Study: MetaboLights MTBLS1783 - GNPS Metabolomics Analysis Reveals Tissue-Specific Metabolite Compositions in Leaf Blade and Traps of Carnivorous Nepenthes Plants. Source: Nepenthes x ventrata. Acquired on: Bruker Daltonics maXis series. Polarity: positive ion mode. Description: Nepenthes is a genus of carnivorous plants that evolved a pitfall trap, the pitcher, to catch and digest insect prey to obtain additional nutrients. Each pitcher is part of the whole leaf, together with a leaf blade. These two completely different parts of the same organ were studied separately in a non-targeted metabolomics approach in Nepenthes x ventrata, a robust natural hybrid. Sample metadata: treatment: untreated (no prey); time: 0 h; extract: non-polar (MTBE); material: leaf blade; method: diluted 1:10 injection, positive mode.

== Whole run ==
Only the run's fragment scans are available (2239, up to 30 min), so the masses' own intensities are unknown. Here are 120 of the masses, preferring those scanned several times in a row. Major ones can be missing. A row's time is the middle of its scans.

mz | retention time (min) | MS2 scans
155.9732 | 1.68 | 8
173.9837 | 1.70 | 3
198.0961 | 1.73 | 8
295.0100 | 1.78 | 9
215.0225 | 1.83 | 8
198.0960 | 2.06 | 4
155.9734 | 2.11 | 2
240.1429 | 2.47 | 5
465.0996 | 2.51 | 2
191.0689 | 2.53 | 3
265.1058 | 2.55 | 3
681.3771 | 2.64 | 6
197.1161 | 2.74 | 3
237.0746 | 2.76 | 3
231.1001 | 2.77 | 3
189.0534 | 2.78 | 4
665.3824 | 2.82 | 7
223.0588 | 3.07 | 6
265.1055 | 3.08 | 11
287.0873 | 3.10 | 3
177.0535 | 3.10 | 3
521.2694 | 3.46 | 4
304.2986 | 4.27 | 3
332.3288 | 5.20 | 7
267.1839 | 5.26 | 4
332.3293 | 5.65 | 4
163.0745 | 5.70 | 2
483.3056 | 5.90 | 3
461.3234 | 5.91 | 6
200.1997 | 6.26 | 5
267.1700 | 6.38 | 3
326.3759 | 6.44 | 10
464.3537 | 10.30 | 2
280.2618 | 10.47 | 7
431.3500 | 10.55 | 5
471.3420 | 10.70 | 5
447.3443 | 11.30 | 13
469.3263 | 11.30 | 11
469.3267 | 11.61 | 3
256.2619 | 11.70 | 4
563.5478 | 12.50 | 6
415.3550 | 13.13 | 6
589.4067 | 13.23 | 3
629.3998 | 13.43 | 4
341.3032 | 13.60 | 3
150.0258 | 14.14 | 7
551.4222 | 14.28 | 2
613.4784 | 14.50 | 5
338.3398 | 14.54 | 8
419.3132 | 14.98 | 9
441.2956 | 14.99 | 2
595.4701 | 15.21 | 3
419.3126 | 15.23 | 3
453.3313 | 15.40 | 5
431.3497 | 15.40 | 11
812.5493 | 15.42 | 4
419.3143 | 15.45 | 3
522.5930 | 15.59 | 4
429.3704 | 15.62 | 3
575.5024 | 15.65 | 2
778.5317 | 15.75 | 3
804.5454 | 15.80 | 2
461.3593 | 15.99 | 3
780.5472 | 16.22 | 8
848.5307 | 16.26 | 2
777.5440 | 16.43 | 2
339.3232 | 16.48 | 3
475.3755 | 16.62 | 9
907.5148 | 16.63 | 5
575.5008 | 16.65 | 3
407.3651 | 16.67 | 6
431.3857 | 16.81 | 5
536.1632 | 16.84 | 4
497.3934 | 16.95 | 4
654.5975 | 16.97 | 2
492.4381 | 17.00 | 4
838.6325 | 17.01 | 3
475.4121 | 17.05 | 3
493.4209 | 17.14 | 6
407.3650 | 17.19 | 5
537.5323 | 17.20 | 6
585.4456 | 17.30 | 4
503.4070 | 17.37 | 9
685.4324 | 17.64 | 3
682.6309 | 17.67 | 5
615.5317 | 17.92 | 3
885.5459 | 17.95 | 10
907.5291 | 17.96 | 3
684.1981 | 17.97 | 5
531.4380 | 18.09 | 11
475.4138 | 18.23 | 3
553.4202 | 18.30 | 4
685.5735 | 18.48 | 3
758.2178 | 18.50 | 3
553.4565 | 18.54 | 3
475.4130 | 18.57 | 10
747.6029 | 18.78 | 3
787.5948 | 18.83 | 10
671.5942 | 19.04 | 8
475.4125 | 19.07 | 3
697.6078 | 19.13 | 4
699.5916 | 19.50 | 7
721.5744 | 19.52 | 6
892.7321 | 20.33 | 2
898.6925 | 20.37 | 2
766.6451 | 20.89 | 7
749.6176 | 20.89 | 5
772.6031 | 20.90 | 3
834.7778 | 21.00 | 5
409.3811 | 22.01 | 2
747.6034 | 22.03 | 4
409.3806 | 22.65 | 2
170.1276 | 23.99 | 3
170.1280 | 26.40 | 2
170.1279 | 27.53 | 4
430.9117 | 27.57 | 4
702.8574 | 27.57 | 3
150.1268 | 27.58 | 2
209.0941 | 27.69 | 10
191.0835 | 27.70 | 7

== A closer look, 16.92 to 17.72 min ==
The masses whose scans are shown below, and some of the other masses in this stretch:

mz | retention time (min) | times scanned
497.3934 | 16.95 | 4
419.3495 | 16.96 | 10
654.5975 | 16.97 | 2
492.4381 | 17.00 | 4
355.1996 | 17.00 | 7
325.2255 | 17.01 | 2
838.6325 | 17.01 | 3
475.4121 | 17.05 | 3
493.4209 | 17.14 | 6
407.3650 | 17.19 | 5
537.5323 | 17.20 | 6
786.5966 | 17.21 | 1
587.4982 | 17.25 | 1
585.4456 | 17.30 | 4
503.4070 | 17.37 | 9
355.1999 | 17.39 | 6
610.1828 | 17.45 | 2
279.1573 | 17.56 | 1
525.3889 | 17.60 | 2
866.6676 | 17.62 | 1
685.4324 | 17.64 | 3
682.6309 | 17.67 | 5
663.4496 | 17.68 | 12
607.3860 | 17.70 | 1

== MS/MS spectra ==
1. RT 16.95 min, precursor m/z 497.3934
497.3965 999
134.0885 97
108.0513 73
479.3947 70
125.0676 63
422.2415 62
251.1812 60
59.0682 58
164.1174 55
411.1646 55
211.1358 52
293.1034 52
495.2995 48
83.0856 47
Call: Ion formula C31H54NaO3+; adduct and structure open. Another ion of the same compound would help confirm this.

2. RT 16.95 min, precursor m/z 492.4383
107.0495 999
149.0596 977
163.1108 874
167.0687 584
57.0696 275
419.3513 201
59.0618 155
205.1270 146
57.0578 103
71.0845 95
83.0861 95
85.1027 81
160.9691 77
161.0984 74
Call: Tentatively octadecyl 3-(3-tert-butyl-4-hydroxyphenyl)propanoate, CCCCCCCCCCCCCCCCCCOC(=O)CCc1ccc(O)c(C(C)(C)C)c1 or a related isomer (C31H54O3, [M+NH4]+). Class: Fatty Acyls.
Annotated peaks: 419.3513 C27H47O3+; 163.1108 C11H15O+; 149.0596 C9H9O2+; 107.0495 C7H7O+; 83.0861 C6H11+; 71.0845 C5H11+; 57.0696 C4H9+

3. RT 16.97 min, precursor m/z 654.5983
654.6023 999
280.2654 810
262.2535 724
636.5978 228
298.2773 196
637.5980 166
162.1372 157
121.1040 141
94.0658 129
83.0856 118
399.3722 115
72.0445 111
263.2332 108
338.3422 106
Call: Ion formula probably C40H80NO5+.

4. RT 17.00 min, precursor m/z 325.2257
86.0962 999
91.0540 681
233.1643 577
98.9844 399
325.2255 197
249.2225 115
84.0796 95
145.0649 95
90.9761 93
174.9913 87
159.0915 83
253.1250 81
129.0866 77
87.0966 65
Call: Likely Denatonium, CC[N+](CC)(CC(=O)Nc1c(C)cccc1C)Cc1ccccc1 (C21H29N2O, [M]+). Class: Carboxylic acids and derivatives.
Annotated peaks: 325.2255 C21H29N2O+ precursor; 233.1643 C14H21N2O+; 159.0915 C10H11N2+; 145.0649 C10H9O+; 91.0540 C7H7+ benzyl/tropylium; 86.0962 C5H12N+; 84.0796 C5H10N+
Ranked candidates for C21H29N2O [M]+: 0.88 Denatonium, CC[N+](CC)(CC(=O)Nc1c(C)cccc1C)Cc1ccccc1; 0.12 other

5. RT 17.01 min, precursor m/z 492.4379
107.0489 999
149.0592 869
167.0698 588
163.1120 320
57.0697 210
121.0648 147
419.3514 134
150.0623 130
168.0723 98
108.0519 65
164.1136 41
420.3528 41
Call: Tentatively octadecyl 3-(3-tert-butyl-4-hydroxyphenyl)propanoate, CCCCCCCCCCCCCCCCCCOC(=O)CCc1ccc(O)c(C(C)(C)C)c1 or a related isomer (C31H54O3, [M+NH4]+). Class: Fatty Acyls.
Annotated peaks: 419.3514 C27H47O3+; 167.0698 C9H11O3+; 163.1120 C11H15O+; 149.0592 C9H9O2+; 121.0648 C8H9O+; 107.0489 C7H7O+; 57.0697 C4H9+

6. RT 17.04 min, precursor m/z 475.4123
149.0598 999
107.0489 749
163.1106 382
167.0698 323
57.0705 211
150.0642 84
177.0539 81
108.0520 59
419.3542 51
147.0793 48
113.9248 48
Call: Elutes with scan 2, and together they fit one molecule, C31H54O3, as [M+NH4]+ there and [M+H]+ here. Tentatively octadecyl 3-(3-tert-butyl-4-hydroxyphenyl)propanoate, CCCCCCCCCCCCCCCCCCOC(=O)CCc1ccc(O)c(C(C)(C)C)c1 or a related isomer (C31H54O3, [M+H]+). Class: Fatty Acyls.
Annotated peaks: 167.0698 C9H11O3+; 163.1106 C11H15O+; 149.0598 C9H9O2+; 147.0793 C10H11O+; 107.0489 C7H7O+; 57.0705 C4H9+
Ranked candidates for C31H54O3 [M+H]+: 0.41 octadecyl 3-(3-tert-butyl-4-hydroxyphenyl)propanoate, CCCCCCCCCCCCCCCCCCOC(=O)CCc1ccc(O)c(C(C)(C)C)c1; 0.04 tetradecyl 3-(3,5-ditert-butyl-4-hydroxyphenyl)propanoate, CCCCCCCCCCCCCCOC(=O)CCc1cc(C(C)(C)C)c(O)c(C(C)(C)C)c1; 0.55 other

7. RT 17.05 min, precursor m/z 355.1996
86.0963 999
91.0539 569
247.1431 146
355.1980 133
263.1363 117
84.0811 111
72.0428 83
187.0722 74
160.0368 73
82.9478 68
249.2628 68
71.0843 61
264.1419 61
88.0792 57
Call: Ion formula C21H27N2O3+; adduct and structure open. A better scan would help confirm this.
Annotated peaks: 355.1980 C21H27N2O3+ precursor; 247.1431 C14H19N2O2+; 91.0539 C7H7+; 86.0963 C5H12N+; 84.0811 C5H10N+

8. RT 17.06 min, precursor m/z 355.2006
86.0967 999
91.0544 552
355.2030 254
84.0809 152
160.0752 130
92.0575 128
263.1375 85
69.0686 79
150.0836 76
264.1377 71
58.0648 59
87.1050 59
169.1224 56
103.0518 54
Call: Ion formula probably C21H27N2O3+. A better scan would help confirm this.
Annotated peaks: 355.2030 C21H27N2O3+ precursor; 264.1377 C18H18NO+; 263.1375 C14H19N2O3+; 169.1224 C10H17O2+; 160.0752 C10H10NO+; 91.0544 C7H7+; 86.0967 C5H12N+; 84.0809 C5H10N+; 58.0648 C3H8N+

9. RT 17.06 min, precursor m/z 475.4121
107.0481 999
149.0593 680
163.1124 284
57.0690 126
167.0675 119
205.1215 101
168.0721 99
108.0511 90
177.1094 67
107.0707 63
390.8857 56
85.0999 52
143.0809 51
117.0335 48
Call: Appears at about the same time as scan 2, and together they fit one molecule, C31H54O3, as [M+NH4]+ there and [M+H]+ here. That would make the ion C31H55O3+.
Annotated peaks: 205.1215 C13H17O2+; 163.1124 C11H15O+; 149.0593 C9H9O2+; 117.0335 C8H5O+; 107.0707 C4H11O3+; 107.0481 C7H7O+; 57.0690 C4H9+
Ranked candidates for C31H54O3 [M+H]+: 0.24 octadecyl 3-(3-tert-butyl-4-hydroxyphenyl)propanoate, CCCCCCCCCCCCCCCCCCOC(=O)CCc1ccc(O)c(C(C)(C)C)c1; 0.76 other

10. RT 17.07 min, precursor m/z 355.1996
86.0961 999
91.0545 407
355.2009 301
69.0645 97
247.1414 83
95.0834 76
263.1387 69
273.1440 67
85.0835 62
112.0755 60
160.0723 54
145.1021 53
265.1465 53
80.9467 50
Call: Ion formula C21H27N2O3+; adduct and structure open. A better scan would help confirm this.
Annotated peaks: 355.2009 C21H27N2O3+ precursor; 263.1387 C14H19N2O3+; 112.0755 C6H10NO+; 91.0545 C7H7+; 86.0961 C5H12N+

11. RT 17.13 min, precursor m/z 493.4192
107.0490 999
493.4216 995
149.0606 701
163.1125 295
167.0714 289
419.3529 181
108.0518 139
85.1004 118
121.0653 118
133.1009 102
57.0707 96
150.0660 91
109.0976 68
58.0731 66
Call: Small ions: 133.1009 C10H13+, 107.0490 C7H7O+, 85.1004 C6H13+.

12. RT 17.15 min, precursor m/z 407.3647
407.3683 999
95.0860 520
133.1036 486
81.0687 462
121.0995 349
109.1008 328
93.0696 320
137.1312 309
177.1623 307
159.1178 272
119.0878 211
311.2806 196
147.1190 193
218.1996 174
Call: Ion formula C30H47+; adduct and structure open.

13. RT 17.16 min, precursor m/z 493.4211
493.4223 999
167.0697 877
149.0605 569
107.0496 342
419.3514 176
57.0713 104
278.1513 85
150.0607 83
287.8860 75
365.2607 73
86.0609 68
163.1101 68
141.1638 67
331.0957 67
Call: Ion formula probably C31H57O4+.
Annotated peaks: 493.4223 C31H57O4+ precursor; 419.3514 C27H47O3+; 167.0697 C9H11O3+; 141.1638 C10H21+; 107.0496 C7H7O+

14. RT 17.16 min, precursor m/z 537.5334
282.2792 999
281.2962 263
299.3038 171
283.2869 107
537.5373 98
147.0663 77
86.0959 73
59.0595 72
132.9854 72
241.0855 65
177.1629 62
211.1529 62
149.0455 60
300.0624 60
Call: Tentatively N-[2-(hexadecanoylamino)ethyl]hexadecanamide, CCCCCCCCCCCCCCCC(=O)NCCNC(=O)CCCCCCCCCCCCCCC or a related isomer (C34H68N2O2, [M+H]+). Class: Fatty Acyls.
Annotated peaks: 537.5373 C34H69N2O2+ precursor; 299.3038 C18H39N2O+; 282.2792 C18H36NO+; 177.1629 C13H21+; 86.0959 C5H12N+; 59.0595 C2H7N2+

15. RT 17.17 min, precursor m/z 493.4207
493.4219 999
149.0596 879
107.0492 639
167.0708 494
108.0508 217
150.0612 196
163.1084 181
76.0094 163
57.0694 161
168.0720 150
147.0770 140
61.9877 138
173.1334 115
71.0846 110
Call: Ion formula probably C31H57O4+. Another ion of the same compound would help confirm this.
Annotated peaks: 493.4219 C31H57O4+ precursor; 167.0708 C9H11O3+; 149.0596 C9H9O2+; 107.0492 C7H7O+; 71.0846 C5H11+; 57.0694 C4H9+

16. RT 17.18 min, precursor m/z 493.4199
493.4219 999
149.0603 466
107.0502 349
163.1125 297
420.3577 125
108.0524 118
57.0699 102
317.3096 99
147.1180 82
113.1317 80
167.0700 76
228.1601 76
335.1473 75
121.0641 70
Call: Small ions: 113.1317 C8H17+, 57.0699 C4H9+.

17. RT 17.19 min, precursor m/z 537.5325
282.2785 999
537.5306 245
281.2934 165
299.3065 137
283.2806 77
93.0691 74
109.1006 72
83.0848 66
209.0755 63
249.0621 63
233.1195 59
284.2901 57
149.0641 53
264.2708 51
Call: Tentatively N-[2-(hexadecanoylamino)ethyl]hexadecanamide, CCCCCCCCCCCCCCCC(=O)NCCNC(=O)CCCCCCCCCCCCCCC or a related isomer (C34H68N2O2, [M+H]+). Class: Fatty Acyls. A better scan would help confirm this.
Annotated peaks: 537.5306 C34H69N2O2+ precursor; 299.3065 C18H39N2O+; 282.2785 C18H36NO+; 281.2934 C18H37N2+; 109.1006 C8H13+; 93.0691 C7H9+; 83.0848 C6H11+

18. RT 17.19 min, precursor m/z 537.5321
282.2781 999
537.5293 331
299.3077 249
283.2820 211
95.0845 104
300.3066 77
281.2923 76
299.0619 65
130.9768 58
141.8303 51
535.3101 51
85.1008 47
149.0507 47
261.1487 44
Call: Tentatively N-[2-(hexadecanoylamino)ethyl]hexadecanamide, CCCCCCCCCCCCCCCC(=O)NCCNC(=O)CCCCCCCCCCCCCCC or a related isomer (C34H68N2O2, [M+H]+). Class: Fatty Acyls. A better scan would help confirm this.
Annotated peaks: 537.5293 C34H69N2O2+ precursor; 282.2781 C18H36NO+; 95.0845 C7H11+; 85.1008 C6H13+

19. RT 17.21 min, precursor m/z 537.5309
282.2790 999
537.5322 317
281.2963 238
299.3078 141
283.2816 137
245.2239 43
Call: Tentatively N-[2-(hexadecanoylamino)ethyl]hexadecanamide, CCCCCCCCCCCCCCCC(=O)NCCNC(=O)CCCCCCCCCCCCCCC or a related isomer (C34H68N2O2, [M+H]+). Class: Fatty Acyls. A better scan would help confirm this.
Annotated peaks: 537.5322 C34H69N2O2+ precursor; 282.2790 C18H36NO+

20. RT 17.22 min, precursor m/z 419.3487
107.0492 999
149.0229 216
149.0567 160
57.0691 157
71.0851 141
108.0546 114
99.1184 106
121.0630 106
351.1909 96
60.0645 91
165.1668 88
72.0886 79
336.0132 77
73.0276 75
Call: C27H47O3+; most likely C27H46O3 as [M+H]+. No structure assigned. A better scan would help confirm this.
Annotated peaks: 107.0492 C7H7O+; 73.0276 C3H5O2+; 71.0851 C5H11+; 57.0691 C4H9+
Ranked candidates for C27H46O3 [M+H]+: 0.30 octadecyl 3-(4-hydroxyphenyl)propanoate, CCCCCCCCCCCCCCCCCCOC(=O)CCc1ccc(O)cc1; 0.03 3-(4-octadecoxyphenyl)propanoic acid, CCCCCCCCCCCCCCCCCCOc1ccc(CCC(=O)O)cc1; 0.67 other

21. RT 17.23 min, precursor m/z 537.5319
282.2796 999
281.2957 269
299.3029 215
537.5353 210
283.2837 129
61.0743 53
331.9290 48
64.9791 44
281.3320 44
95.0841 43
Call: C34H69N2O2+; most likely C34H68N2O2 as [M+H]+. No structure assigned. A better scan would help confirm this.
Annotated peaks: 537.5353 C34H69N2O2+ precursor; 282.2796 C18H36NO+; 281.2957 C18H37N2+
Ranked candidates for C34H68N2O2 [M+H]+: 0.45 N-[2-(hexadecanoylamino)ethyl]hexadecanamide, CCCCCCCCCCCCCCCC(=O)NCCNC(=O)CCCCCCCCCCCCCCC; 0.55 other

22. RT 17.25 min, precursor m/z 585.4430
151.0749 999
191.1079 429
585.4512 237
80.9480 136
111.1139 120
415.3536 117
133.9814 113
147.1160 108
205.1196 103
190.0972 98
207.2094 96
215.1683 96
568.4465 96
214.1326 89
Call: Small ions: 147.1160 C11H15+.

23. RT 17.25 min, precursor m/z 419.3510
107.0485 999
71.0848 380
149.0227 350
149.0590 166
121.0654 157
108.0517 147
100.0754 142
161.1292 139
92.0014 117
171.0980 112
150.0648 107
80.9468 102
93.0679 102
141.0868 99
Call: C27H47O3+; most likely C27H46O3 as [M+H]+. No structure assigned. A better scan would help confirm this.
Annotated peaks: 149.0590 C9H9O2+; 121.0654 C8H9O+; 107.0485 C7H7O+; 71.0848 C5H11+
Ranked candidates for C27H46O3 [M+H]+: 0.30 octadecyl 3-(4-hydroxyphenyl)propanoate, CCCCCCCCCCCCCCCCCCOC(=O)CCc1ccc(O)cc1; 0.03 3-(4-octadecoxyphenyl)propanoic acid, CCCCCCCCCCCCCCCCCCOc1ccc(CCC(=O)O)cc1; 0.67 other

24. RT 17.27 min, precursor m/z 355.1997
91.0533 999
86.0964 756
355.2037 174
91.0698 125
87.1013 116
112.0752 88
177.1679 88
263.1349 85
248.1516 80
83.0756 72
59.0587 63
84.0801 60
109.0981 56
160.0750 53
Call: Ion formula C21H27N2O3+; adduct and structure open. A better scan would help confirm this.
Annotated peaks: 355.2037 C21H27N2O3+ precursor; 160.0750 C10H10NO+; 112.0752 C6H10NO+; 91.0533 C7H7+; 86.0964 C5H12N+; 84.0801 C5H10N+

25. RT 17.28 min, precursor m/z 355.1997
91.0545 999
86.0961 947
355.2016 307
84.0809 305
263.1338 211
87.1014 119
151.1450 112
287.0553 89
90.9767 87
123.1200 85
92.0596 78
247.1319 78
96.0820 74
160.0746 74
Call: Ion formula probably C21H27N2O3+. A better scan would help confirm this.
Annotated peaks: 355.2016 C21H27N2O3+ precursor; 247.1319 C15H19O3+; 160.0746 C10H10NO+; 91.0545 C7H7+; 86.0961 C5H12N+; 84.0809 C5H10N+

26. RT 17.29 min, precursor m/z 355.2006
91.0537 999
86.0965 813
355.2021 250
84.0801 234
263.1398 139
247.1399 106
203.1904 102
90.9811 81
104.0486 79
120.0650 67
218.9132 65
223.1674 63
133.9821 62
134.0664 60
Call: Ion formula probably C21H27N2O3+. A better scan would help confirm this.
Annotated peaks: 355.2021 C21H27N2O3+ precursor; 120.0650 C4H10NO3+; 104.0486 C7H6N+; 91.0537 C7H7+; 86.0965 C5H12N+; 84.0801 C5H10N+

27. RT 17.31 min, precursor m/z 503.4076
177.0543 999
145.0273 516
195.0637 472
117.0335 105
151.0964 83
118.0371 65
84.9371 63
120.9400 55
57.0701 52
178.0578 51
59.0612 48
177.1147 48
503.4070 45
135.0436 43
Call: Ion formula probably C32H55O4+. A better scan would help confirm this.
Annotated peaks: 503.4070 C32H55O4+ precursor; 177.0543 C10H9O3+; 151.0964 C6H15O4+; 145.0273 C9H5O2+; 135.0436 C8H7O2+; 117.0335 C8H5O+; 57.0701 C4H9+

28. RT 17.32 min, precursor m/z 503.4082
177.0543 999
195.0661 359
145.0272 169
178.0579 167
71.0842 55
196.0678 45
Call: Ion formula probably C32H55O4+. A better scan would help confirm this.
Annotated peaks: 177.0543 C10H9O3+; 145.0272 C9H5O2+

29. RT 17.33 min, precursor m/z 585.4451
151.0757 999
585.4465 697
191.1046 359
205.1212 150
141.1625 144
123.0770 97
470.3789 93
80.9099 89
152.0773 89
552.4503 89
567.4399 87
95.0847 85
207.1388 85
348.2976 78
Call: Small ions: 151.0757 C9H11O2+, 95.0847 C7H11+.

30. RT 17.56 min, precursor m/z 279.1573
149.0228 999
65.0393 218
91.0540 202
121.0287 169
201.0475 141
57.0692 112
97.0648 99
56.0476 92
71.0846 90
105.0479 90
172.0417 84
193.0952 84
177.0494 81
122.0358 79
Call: C16H23O4+; most likely C16H22O4 as [M+H]+. No structure assigned. Class: Benzene and substituted derivatives.
Annotated peaks: 149.0228 C8H5O3+; 121.0287 C7H5O2+; 97.0648 C6H9O+; 91.0540 C7H7+; 71.0846 C5H11+; 65.0393 C5H5+; 57.0692 C4H9+
Ranked candidates for C16H22O4 [M+H]+: 0.25 Octyl hydrogen phthalate, CCCCCCCCOC(=O)c1ccccc1C(=O)O; 0.06 Diisobutyl phthalate, CC(C)COC(=O)c1ccccc1C(=O)OCC(C)C; 0.06 Dibutyl phthalate, CCCCOC(=O)c1ccccc1C(=O)OCCCC; 0.04 Butyl isobutyl phthalate, CCCCOC(=O)c1ccccc1C(=O)OCC(C)C; 0.04 1-O-ethyl 2-O-hexyl benzene-1,2-dicarboxylate, CCCCCCOC(=O)c1ccccc1C(=O)OCC (in silico); 0.55 other

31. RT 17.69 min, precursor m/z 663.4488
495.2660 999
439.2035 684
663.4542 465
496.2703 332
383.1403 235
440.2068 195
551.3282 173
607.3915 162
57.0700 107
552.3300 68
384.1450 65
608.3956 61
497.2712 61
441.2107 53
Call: Neutral formula C42H63O4P ([M+H]+); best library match Tris(2,4-di-tert-butylphenyl)phosphate, SMILES CC(C)(C)c1ccc(OP(=O)(Oc2ccc(C(C)(C)C)cc2C(C)(C)C)Oc2ccc(C(C)(C)C)cc2C(C)(C)C)c(C(C)(C)C)c1. Compound class: Organic acids and derivatives > Organic phosphoric acids and derivatives.
Annotated peaks: 663.4542 C42H64O4P+ precursor; 607.3915 C38H56O4P+; 551.3282 C34H48O4P+; 495.2660 C30H40O4P+; 439.2035 C26H32O4P+; 383.1403 C22H24O4P+

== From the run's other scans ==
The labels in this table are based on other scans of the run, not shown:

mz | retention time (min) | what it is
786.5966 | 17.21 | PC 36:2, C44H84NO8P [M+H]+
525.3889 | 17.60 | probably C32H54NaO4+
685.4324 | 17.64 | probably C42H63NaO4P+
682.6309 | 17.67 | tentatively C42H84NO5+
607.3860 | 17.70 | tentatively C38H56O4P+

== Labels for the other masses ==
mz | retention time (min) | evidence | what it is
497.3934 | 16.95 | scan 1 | probably C31H54NaO3+
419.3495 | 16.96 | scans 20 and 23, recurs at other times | probably C27H46O3 [M+H]+ (perhaps background, or a peak's tail)
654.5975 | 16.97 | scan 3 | tentatively C40H80NO5+
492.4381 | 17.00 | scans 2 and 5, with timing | probably [M+NH4]+ of the molecule that gives 475.4121 (C31H54O3), usually a lab contaminant
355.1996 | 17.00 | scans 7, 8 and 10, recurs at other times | probably C21H27N2O3+ (perhaps background, or a peak's tail)
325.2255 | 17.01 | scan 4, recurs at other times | likely Denatonium, C21H29N2O [M]+, usually a lab contaminant (perhaps background, or a peak's tail)
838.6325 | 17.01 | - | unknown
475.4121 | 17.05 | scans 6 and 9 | tentatively octadecyl 3-(3-tert-butyl-4-hydroxyphenyl)propanoate or an isomer, C31H54O3 [M+H]+, usually a lab contaminant
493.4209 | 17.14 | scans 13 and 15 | tentatively C31H57O4+
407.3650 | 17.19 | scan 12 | probably C30H47+
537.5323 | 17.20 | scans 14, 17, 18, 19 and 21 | tentatively N-[2-(hexadecanoylamino)ethyl]hexadecanamide or an isomer, C34H68N2O2 [M+H]+, usually a lab contaminant
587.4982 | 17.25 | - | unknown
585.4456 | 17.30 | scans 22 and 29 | unknown
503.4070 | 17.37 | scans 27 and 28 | tentatively C32H55O4+
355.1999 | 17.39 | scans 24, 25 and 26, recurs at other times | probably C21H27N2O3+ (perhaps background, or a peak's tail)
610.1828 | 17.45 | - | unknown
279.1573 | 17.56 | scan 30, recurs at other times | probably C16H22O4 [M+H]+ (perhaps background, or a peak's tail)
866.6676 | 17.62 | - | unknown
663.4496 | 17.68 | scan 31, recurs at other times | putatively Tris(2,4-di-tert-butylphenyl)phosphate, C42H63O4P [M+H]+, usually a lab contaminant (perhaps background, or a peak's tail)

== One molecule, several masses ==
- At 17.05 min, 2 masses probably come from one molecule, tentatively octadecyl 3-(3-tert-butyl-4-hydroxyphenyl)propanoate or an isomer (C31H54O3), usually a lab contaminant: 475.4121 [M+H]+ and 492.4381 [M+NH4]+.